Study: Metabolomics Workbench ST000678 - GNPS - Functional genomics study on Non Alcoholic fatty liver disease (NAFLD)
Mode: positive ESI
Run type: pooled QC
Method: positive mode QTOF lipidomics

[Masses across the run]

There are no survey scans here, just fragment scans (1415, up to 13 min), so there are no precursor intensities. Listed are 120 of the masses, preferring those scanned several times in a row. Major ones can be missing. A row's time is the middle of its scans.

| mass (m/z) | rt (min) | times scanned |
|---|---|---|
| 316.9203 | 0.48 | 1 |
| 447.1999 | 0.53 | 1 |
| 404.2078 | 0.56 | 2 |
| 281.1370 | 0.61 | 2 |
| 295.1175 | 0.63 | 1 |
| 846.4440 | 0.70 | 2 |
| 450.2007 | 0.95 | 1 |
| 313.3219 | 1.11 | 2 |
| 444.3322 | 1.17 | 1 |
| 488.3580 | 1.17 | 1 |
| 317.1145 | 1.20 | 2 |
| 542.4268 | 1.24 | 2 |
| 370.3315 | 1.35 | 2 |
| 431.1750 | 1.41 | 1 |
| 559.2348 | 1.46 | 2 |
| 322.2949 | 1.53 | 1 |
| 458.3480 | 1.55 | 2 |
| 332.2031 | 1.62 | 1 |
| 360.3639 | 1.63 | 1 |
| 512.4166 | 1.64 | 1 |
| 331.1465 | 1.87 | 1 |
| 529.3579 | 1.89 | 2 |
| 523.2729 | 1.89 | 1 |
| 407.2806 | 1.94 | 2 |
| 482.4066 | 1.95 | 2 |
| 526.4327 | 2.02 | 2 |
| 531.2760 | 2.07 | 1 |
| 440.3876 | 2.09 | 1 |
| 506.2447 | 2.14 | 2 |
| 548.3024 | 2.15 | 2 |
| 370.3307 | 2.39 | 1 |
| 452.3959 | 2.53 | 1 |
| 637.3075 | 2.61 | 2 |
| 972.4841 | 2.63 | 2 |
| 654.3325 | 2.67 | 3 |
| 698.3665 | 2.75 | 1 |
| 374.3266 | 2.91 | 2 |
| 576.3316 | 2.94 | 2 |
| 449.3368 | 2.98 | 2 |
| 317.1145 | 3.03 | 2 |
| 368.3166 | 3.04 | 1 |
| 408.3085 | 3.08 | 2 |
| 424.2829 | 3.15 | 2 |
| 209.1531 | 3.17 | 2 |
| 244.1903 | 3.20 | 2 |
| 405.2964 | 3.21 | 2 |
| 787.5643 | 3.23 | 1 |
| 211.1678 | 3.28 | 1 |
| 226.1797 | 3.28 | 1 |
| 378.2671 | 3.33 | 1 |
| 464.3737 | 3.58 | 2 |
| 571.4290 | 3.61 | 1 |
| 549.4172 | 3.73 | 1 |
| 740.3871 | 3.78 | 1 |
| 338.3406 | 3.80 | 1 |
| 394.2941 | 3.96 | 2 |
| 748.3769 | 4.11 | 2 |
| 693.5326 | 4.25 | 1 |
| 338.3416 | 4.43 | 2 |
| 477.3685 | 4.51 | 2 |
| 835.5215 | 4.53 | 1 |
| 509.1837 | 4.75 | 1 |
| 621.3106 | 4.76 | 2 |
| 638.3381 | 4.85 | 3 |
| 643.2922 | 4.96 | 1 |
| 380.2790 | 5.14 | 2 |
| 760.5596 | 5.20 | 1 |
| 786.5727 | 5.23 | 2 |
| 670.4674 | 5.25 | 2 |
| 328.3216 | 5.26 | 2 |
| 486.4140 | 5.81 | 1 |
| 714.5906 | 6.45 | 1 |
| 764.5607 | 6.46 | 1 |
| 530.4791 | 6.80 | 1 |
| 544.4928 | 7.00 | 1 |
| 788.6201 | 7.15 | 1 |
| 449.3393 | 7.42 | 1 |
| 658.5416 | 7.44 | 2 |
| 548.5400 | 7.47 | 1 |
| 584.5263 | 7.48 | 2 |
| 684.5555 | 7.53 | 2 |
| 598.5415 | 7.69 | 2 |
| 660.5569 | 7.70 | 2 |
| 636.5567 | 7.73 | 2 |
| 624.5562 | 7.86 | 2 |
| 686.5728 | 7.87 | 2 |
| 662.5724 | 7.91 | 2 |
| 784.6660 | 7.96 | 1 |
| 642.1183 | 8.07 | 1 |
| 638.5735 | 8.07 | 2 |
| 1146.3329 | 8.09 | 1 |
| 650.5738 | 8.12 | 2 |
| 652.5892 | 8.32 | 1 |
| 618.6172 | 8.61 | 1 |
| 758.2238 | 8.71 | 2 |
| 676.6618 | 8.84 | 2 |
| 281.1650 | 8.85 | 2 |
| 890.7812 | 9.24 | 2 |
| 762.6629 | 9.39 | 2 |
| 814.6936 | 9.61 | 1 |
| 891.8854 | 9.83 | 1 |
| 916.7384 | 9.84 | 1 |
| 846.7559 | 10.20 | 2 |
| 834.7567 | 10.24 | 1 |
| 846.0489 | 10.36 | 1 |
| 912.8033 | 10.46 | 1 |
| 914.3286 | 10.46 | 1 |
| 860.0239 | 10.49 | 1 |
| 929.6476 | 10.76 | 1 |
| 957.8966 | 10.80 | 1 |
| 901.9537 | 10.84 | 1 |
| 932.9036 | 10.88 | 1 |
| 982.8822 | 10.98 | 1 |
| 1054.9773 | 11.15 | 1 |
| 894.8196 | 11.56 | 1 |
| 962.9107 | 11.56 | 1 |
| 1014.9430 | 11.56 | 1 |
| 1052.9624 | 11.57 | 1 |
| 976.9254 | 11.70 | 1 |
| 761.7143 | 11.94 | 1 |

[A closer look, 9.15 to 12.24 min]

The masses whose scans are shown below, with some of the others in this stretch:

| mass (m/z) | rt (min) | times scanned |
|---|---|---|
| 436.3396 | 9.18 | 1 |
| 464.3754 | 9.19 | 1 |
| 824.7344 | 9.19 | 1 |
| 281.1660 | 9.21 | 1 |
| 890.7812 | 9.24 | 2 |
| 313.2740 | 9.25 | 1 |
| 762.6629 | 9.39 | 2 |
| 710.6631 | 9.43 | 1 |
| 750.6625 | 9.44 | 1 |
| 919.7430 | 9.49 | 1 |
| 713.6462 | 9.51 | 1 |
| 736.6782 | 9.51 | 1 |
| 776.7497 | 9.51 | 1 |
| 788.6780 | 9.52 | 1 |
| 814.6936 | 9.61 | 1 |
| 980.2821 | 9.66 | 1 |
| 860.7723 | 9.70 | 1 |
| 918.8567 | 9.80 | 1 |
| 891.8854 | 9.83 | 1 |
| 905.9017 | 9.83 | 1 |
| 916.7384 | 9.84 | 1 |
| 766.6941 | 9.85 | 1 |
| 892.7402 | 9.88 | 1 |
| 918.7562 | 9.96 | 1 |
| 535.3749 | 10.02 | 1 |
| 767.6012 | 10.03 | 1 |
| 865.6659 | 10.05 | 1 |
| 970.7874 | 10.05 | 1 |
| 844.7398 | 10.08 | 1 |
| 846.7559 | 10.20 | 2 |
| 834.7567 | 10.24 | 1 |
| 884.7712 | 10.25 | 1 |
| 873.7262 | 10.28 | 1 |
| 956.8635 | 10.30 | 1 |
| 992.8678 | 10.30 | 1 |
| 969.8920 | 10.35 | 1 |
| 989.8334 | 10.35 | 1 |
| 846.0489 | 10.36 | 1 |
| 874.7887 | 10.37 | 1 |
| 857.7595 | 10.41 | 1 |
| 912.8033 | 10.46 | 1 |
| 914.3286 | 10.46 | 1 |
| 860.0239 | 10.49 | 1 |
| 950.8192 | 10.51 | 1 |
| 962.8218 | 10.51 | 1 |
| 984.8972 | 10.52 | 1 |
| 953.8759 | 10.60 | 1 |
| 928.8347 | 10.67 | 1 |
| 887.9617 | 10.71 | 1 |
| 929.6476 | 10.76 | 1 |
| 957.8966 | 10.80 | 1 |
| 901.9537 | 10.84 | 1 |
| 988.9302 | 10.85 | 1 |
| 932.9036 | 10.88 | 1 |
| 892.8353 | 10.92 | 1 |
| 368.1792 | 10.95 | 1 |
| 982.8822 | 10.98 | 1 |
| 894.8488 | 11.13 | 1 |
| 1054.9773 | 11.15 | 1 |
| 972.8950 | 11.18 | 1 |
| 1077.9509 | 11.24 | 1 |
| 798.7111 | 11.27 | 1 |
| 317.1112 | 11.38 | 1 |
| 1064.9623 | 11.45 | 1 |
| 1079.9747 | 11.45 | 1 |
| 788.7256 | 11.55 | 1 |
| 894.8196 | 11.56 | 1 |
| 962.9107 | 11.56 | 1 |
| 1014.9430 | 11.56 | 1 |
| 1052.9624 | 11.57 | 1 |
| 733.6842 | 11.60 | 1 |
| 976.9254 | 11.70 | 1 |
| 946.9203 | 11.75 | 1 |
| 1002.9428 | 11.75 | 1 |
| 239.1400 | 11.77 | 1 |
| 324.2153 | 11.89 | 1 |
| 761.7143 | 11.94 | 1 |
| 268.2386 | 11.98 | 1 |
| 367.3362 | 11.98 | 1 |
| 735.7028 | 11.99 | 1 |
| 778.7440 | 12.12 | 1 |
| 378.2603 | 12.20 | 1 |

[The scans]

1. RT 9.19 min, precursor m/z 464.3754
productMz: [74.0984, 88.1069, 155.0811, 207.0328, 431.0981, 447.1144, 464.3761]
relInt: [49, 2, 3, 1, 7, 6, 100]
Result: Best ion formula, uncertain: C28H50NO4+. A better scan would help confirm this.

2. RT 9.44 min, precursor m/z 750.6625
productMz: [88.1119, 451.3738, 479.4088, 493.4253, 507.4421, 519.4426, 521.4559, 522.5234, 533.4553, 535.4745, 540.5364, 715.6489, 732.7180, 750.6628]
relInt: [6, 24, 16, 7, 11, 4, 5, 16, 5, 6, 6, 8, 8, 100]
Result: The ion is C46H88NO6+. Class: Glycerolipids.
Annotated peaks:
- 750.6628 C46H88NO6+ (precursor)
- 715.6489 C46H85NO4+•
- 540.5364 C34H70NO3+
- 535.4745 C34H63O4+
- 533.4553 C34H61O4+
- 522.5234 C34H68NO2+
- 521.4559 C33H61O4+
- 519.4426 C33H59O4+
- 507.4421 C32H59O4+
- 493.4253 C31H57O4+
- 479.4088 C30H55O4+

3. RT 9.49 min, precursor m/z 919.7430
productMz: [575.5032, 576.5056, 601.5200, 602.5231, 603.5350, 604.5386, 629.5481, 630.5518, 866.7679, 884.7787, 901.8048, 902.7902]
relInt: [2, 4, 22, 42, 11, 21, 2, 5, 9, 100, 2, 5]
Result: Best ion formula, uncertain: C57H100NaO7+. This ion alone may not settle the call.

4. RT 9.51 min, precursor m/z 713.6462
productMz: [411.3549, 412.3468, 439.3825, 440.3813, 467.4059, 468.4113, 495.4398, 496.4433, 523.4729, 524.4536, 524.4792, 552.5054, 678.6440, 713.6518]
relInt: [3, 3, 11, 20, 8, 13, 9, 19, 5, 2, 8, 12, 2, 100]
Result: Best ion formula, uncertain: C43H86NO6+. What was isolated is the M+1 isotope of that ion.

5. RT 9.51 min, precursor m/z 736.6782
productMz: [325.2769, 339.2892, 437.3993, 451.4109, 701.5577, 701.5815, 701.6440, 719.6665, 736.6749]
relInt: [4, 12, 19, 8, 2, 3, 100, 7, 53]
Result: Candidate ion formulas, none certain: C46H90NO5+ 0.23.

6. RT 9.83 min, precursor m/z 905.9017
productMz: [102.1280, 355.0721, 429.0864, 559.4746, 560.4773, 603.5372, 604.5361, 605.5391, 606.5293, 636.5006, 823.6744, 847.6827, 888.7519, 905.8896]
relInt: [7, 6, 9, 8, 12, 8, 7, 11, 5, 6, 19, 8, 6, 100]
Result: Low-mass fragments fit 102.1280 C6H16N+.

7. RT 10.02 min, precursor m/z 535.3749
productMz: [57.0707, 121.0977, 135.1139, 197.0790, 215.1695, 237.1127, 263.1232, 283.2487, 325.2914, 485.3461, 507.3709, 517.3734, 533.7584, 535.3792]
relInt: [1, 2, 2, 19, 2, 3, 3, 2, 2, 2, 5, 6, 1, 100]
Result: Low-mass fragments fit 57.0707 C4H9+.

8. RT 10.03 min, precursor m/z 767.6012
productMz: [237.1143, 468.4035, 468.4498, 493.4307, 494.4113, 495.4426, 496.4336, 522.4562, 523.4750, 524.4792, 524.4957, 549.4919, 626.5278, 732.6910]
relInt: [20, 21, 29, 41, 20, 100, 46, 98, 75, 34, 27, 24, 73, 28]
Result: Not annotated.

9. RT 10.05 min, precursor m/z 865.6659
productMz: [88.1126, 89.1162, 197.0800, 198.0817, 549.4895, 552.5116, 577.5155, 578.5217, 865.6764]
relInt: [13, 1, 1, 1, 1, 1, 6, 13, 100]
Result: Best ion formula, uncertain: C53H94KO6+. This ion alone may not settle the call.

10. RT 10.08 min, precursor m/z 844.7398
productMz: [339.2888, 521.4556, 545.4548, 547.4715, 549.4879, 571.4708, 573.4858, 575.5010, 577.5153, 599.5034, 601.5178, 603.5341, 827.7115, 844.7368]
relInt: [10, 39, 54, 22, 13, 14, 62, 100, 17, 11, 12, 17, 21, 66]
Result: Lipid: TG 50:4 (C53H94O6, [M+NH4]+).
Annotated peaks:
- 844.7368 C53H98NO6+ (precursor)
- 827.7115 C53H95O6+ (loss of NH3)
- 603.5341 C39H71O4+
- 601.5178 C39H69O4+
- 599.5034 C39H67O4+
- 577.5153 C37H69O4+
- 575.5010 C37H67O4+
- 573.4858 C37H65O4+
- 571.4708 C37H63O4+
- 549.4879 C35H65O4+
- 547.4715 C35H63O4+
- 545.4548 C35H61O4+
- 521.4556 C33H61O4+
- 339.2888 C21H39O3+

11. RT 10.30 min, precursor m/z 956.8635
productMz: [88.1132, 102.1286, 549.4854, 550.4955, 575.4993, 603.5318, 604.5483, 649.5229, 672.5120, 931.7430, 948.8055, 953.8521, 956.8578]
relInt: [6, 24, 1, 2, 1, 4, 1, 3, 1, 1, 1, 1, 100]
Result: Best ion formula, uncertain: C61H114NO6+. A better scan would help confirm this.
Annotated peaks:
- 956.8578 C61H114NO6+ (precursor)
- 603.5318 C39H71O4+

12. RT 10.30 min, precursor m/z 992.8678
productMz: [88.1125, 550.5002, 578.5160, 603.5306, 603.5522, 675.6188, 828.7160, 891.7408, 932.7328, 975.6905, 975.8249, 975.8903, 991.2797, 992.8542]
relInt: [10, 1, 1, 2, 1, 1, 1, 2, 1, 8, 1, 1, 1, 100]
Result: Best ion formula, uncertain: C64H114NO6+.
Annotated peaks:
- 992.8542 C64H114NO6+ (precursor)
- 891.7408 C58H99O6+ (loss of C6H15N)
- 828.7160 C53H96O6+•
- 675.6188 C43H81NO4+•
- 603.5306 C39H71O4+
- 578.5160 C36H68NO4+
- 550.5002 C38H64NO+
- 88.1125 C5H14N+

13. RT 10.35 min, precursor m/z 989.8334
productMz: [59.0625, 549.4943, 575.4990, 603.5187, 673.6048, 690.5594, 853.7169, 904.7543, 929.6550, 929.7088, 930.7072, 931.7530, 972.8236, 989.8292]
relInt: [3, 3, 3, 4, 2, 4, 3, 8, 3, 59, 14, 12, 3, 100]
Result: Best ion formula, uncertain: C63H109N2O6+. This ion alone may not settle the call.

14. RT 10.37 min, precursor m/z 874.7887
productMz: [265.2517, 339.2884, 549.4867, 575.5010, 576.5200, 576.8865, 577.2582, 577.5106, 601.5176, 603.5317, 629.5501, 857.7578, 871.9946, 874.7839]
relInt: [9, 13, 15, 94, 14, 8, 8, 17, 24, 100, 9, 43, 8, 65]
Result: [M+NH4]+ of TG 52:3, C55H100O6 (rule-based lipid annotation).
Annotated peaks:
- 874.7839 C55H104NO6+ (precursor)
- 857.7578 C55H101O6+ (loss of NH3)
- 629.5501 C41H73O4+
- 603.5317 C39H71O4+
- 601.5176 C39H69O4+
- 576.5200 C33H70NO6+
- 575.5010 C37H67O4+
- 549.4867 C35H65O4+
- 339.2884 C21H39O3+
- 265.2517 C18H33O+

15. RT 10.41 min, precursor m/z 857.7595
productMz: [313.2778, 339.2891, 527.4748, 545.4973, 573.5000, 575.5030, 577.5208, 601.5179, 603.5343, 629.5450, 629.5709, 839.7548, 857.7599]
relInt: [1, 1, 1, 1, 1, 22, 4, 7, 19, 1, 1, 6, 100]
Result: Appears at about the same time as scan 14, and the two masses fit one molecule, C55H100O6, as [M+NH4]+ there and [M+H]+ here. The ion is then C55H101O6+.
Annotated peaks:
- 857.7599 C55H101O6+ (precursor)
- 603.5343 C39H71O4+
- 601.5179 C39H69O4+
- 577.5208 C37H69O4+
- 575.5030 C37H67O4+
- 339.2891 C21H39O3+

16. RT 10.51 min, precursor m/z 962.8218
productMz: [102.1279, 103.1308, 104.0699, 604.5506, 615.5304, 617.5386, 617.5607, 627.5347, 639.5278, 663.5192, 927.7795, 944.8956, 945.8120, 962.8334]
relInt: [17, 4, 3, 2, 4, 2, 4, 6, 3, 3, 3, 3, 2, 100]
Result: Best ion formula, uncertain: C62H108NO6+. Class: Glycerolipids.
Annotated peaks:
- 945.8120 C62H107NO5+•
- 927.7795 C62H103O5+ (loss of H2O + NH3)
- 663.5192 C43H69NO4+•
- 627.5347 C41H71O4+
- 617.5386 C39H71NO4+•
- 615.5304 C40H71O4+
- 604.5506 C35H74NO6+

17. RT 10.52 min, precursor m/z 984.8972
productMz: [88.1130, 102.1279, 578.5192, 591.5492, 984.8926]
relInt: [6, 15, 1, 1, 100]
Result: Best ion formula, uncertain: C63H118NO6+.

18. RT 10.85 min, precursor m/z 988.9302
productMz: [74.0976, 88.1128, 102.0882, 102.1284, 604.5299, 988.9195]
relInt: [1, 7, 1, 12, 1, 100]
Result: Low-mass fragments fit 102.1284 C6H16N+, 88.1128 C5H14N+.

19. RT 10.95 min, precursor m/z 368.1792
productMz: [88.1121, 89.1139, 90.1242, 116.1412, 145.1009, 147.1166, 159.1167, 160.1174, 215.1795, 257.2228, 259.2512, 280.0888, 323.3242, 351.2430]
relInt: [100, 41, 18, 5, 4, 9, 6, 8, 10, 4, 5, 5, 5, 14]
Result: Low-mass fragments fit 159.1167 C12H15+, 147.1166 C11H15+, 88.1121 C5H14N+.

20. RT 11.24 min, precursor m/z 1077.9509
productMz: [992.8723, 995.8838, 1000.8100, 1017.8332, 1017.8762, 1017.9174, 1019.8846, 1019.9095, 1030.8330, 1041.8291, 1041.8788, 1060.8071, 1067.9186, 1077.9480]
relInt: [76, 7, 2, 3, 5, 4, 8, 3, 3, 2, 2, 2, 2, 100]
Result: Best ion formula, uncertain: C69H125N2O6+. This ion alone may not settle the call.
Annotated peaks:
- 1077.9480 C69H125N2O6+ (precursor)
- 1019.8846 C66H117NO6+•
- 1017.9174 C68H121O5+ (loss of CH4N2O)
- 992.8723 C68H114NO3+

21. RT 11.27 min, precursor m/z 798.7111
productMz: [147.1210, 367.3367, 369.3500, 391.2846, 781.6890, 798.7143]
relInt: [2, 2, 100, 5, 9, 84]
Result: Likely the lipid CE 28:6 (C55H88O2, [M+NH4]+).
Annotated peaks:
- 798.7143 C55H92NO2+ (precursor)
- 781.6890 C55H89O2+ (loss of NH3)
- 369.3500 C27H45+

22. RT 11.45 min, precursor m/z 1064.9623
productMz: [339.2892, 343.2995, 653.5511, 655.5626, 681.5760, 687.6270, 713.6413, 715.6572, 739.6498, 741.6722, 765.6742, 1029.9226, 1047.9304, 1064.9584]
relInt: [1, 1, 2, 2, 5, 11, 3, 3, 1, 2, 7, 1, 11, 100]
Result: Likely formula C69H122O6 ([M+NH4]+, ion C69H126NO6+). Class: Glycerolipids.
Annotated peaks:
- 1064.9584 C69H126NO6+ (precursor)
- 1047.9304 C69H123O6+ (loss of NH3)
- 1029.9226 C69H121O5+ (loss of H2O + NH3)
- 765.6742 C51H89O4+
- 741.6722 C49H89O4+
- 715.6572 C47H87O4+
- 713.6413 C47H85O4+
- 687.6270 C45H83O4+
- 655.5626 C43H75O4+
- 653.5511 C43H73O4+
- 343.2995 C24H39O+
- 339.2892 C21H39O3+

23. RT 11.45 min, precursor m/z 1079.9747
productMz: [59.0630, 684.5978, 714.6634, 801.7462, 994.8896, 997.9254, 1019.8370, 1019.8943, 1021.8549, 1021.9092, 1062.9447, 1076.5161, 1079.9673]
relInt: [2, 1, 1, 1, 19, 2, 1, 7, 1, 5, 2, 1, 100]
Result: Best ion formula, uncertain: C69H127N2O6+. This ion alone may not settle the call.
Annotated peaks:
- 1079.9673 C69H127N2O6+ (precursor)
- 1062.9447 C69H124NO6+ (loss of NH3)
- 1021.9092 C67H121O6+ (loss of C2H6N2)
- 1019.8943 C67H119O6+ (loss of C2H8N2)
- 994.8896 C68H116NO3+

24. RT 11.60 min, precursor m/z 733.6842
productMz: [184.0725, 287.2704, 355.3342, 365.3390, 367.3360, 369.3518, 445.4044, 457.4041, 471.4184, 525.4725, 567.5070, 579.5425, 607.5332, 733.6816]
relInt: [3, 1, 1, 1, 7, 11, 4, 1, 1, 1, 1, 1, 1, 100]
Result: Candidate ion formulas, none certain: C46H89N2O4+ 0.67. If C46H89N2O4+: assigned ions: 579.5425 C36H71N2O3+, 567.5070 C34H67N2O4+, 445.4044 C30H53O2+, 369.3518 C27H45+, 367.3360 C27H43+, 365.3390 C24H45O2+, 355.3342 C26H43+, 287.2704 C16H35N2O2+.

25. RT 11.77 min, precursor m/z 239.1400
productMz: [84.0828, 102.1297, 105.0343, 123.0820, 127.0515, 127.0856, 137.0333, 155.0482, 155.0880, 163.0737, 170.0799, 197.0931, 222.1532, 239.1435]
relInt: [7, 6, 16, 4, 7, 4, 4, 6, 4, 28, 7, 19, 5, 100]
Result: Neutral losses: C3H6 to 197.0931.

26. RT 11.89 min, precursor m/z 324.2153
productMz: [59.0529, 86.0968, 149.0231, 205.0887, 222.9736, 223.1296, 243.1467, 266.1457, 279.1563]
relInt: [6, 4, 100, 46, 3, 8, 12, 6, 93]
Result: Best ion formula, uncertain: C18H30NO4+. A better scan would help confirm this.

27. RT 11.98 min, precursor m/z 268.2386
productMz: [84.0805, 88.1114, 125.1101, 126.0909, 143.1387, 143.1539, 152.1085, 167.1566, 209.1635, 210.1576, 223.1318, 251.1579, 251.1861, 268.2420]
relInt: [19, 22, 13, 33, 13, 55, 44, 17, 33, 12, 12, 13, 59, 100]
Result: Neutral losses: C3H9N to 209.1635. Low-mass fragments fit 143.1539 C8H19N2+, 88.1114 C5H14N+, 84.0805 C5H10N+.

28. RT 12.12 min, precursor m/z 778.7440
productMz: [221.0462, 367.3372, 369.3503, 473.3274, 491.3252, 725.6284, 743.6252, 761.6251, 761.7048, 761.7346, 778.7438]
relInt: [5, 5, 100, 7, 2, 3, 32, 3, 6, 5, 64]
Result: Likely formula C53H92O2 ([M+NH4]+, ion C53H96NO2+). Class: Steroids and steroid derivatives.
Annotated peaks:
- 778.7438 C53H96NO2+ (precursor)
- 369.3503 C27H45+
- 367.3372 C27H43+

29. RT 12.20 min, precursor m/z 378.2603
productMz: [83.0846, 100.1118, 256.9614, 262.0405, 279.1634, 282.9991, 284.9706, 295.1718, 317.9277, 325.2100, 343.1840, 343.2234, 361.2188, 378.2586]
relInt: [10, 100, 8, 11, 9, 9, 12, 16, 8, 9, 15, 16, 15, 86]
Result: Neutral losses: H2O + NH3 to 343.2234. Candidate ion formulas, none certain: C17H36N3O6+ 0.56. If C17H36N3O6+: fragment formulas: 343.2234 C17H31N2O5+, 325.2100 C17H29N2O4+, 100.1118 C6H14N+, 83.0846 C6H11+.

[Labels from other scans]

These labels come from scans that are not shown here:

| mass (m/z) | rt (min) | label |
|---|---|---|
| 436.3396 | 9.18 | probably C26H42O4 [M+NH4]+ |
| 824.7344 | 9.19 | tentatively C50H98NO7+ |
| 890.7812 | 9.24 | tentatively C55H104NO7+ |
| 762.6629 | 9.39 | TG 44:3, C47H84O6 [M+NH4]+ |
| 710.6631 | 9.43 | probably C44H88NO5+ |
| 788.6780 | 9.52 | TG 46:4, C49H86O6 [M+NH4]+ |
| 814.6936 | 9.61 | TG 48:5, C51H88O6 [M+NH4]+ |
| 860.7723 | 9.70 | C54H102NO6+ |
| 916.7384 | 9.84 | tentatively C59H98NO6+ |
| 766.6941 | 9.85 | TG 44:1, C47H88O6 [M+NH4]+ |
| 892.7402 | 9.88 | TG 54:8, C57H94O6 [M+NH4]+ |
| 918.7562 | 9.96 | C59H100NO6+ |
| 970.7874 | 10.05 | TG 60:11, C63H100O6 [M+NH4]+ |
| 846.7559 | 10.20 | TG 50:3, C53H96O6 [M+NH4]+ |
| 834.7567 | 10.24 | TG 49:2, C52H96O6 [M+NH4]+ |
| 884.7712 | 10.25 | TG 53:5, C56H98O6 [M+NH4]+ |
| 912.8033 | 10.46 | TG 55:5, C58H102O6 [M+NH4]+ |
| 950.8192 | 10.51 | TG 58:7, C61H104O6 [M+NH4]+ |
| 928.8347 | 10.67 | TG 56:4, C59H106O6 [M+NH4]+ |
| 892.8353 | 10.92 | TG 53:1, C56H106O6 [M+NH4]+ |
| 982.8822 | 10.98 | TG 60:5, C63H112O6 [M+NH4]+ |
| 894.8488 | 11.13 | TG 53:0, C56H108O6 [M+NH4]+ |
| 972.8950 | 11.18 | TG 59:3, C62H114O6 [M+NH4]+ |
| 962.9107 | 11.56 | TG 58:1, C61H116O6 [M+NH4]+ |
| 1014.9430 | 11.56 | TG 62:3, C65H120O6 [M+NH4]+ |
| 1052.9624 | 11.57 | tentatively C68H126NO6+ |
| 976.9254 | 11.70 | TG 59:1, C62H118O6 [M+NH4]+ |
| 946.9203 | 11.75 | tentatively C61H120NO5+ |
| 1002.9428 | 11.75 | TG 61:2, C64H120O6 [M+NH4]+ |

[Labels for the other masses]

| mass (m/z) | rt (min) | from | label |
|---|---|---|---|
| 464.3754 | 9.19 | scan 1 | tentatively C28H50NO4+ |
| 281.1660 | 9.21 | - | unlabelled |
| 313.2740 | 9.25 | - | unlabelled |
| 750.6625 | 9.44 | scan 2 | C46H88NO6+ |
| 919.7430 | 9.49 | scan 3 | tentatively C57H100NaO7+ |
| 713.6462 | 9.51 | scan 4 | perhaps an isotope peak of C43H86NO6+ |
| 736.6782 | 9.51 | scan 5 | unlabelled |
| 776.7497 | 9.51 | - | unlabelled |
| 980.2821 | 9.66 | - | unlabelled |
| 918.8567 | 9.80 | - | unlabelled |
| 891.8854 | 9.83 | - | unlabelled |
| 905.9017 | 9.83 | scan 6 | unlabelled |
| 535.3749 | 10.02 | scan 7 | unlabelled |
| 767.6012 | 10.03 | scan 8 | unlabelled |
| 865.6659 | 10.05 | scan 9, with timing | probably [M+K]+ of the molecule that gives 844.7398 (TG 50:4) |
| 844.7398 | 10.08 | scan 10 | TG 50:4, C53H94O6 [M+NH4]+ |
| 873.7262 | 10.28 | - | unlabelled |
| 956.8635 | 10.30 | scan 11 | tentatively C61H114NO6+ |
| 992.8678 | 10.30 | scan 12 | tentatively C64H114NO6+ |
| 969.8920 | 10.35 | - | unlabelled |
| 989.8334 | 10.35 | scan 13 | tentatively C63H109N2O6+ |
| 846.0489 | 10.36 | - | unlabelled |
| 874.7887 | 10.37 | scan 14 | TG 52:3, C55H100O6 [M+NH4]+ |
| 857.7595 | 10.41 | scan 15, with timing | probably [M+H]+ of the molecule that gives 874.7887 (TG 52:3) |
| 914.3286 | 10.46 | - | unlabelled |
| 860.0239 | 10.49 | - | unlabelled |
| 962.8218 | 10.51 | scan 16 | tentatively C62H108NO6+ |
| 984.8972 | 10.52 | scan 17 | tentatively C63H118NO6+ |
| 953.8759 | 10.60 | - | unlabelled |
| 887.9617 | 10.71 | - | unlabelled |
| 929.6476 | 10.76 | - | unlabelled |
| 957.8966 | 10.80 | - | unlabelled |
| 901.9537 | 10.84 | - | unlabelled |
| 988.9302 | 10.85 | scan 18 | unlabelled |
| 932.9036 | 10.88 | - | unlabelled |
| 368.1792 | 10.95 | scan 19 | unlabelled |
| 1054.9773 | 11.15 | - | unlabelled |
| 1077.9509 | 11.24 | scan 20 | tentatively C69H125N2O6+ |
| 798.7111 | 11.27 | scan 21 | likely CE 28:6, C55H88O2 [M+NH4]+ |
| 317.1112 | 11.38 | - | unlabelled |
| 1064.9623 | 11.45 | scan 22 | probably C69H122O6 [M+NH4]+ |
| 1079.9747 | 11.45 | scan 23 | tentatively C69H127N2O6+ |
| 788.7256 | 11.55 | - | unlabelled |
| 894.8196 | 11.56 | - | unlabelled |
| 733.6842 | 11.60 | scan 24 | unlabelled |
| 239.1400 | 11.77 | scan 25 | unlabelled |
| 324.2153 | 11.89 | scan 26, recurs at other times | tentatively C18H30NO4+ (perhaps background, or a peak's tail) |
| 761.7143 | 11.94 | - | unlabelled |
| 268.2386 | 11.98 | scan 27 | unlabelled |
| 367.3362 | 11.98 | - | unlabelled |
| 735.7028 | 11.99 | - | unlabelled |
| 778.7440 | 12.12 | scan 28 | probably C53H92O2 [M+NH4]+ |
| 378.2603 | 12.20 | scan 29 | unlabelled |

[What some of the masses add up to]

- At 10.08 min, 2 masses probably come from one molecule, TG 50:4 (C53H94O6): 844.7398 [M+NH4]+ and 865.6659 [M+K]+.
- At 10.37 min, 2 masses probably come from one molecule, TG 52:3 (C55H100O6): 874.7887 [M+NH4]+ and 857.7595 [M+H]+.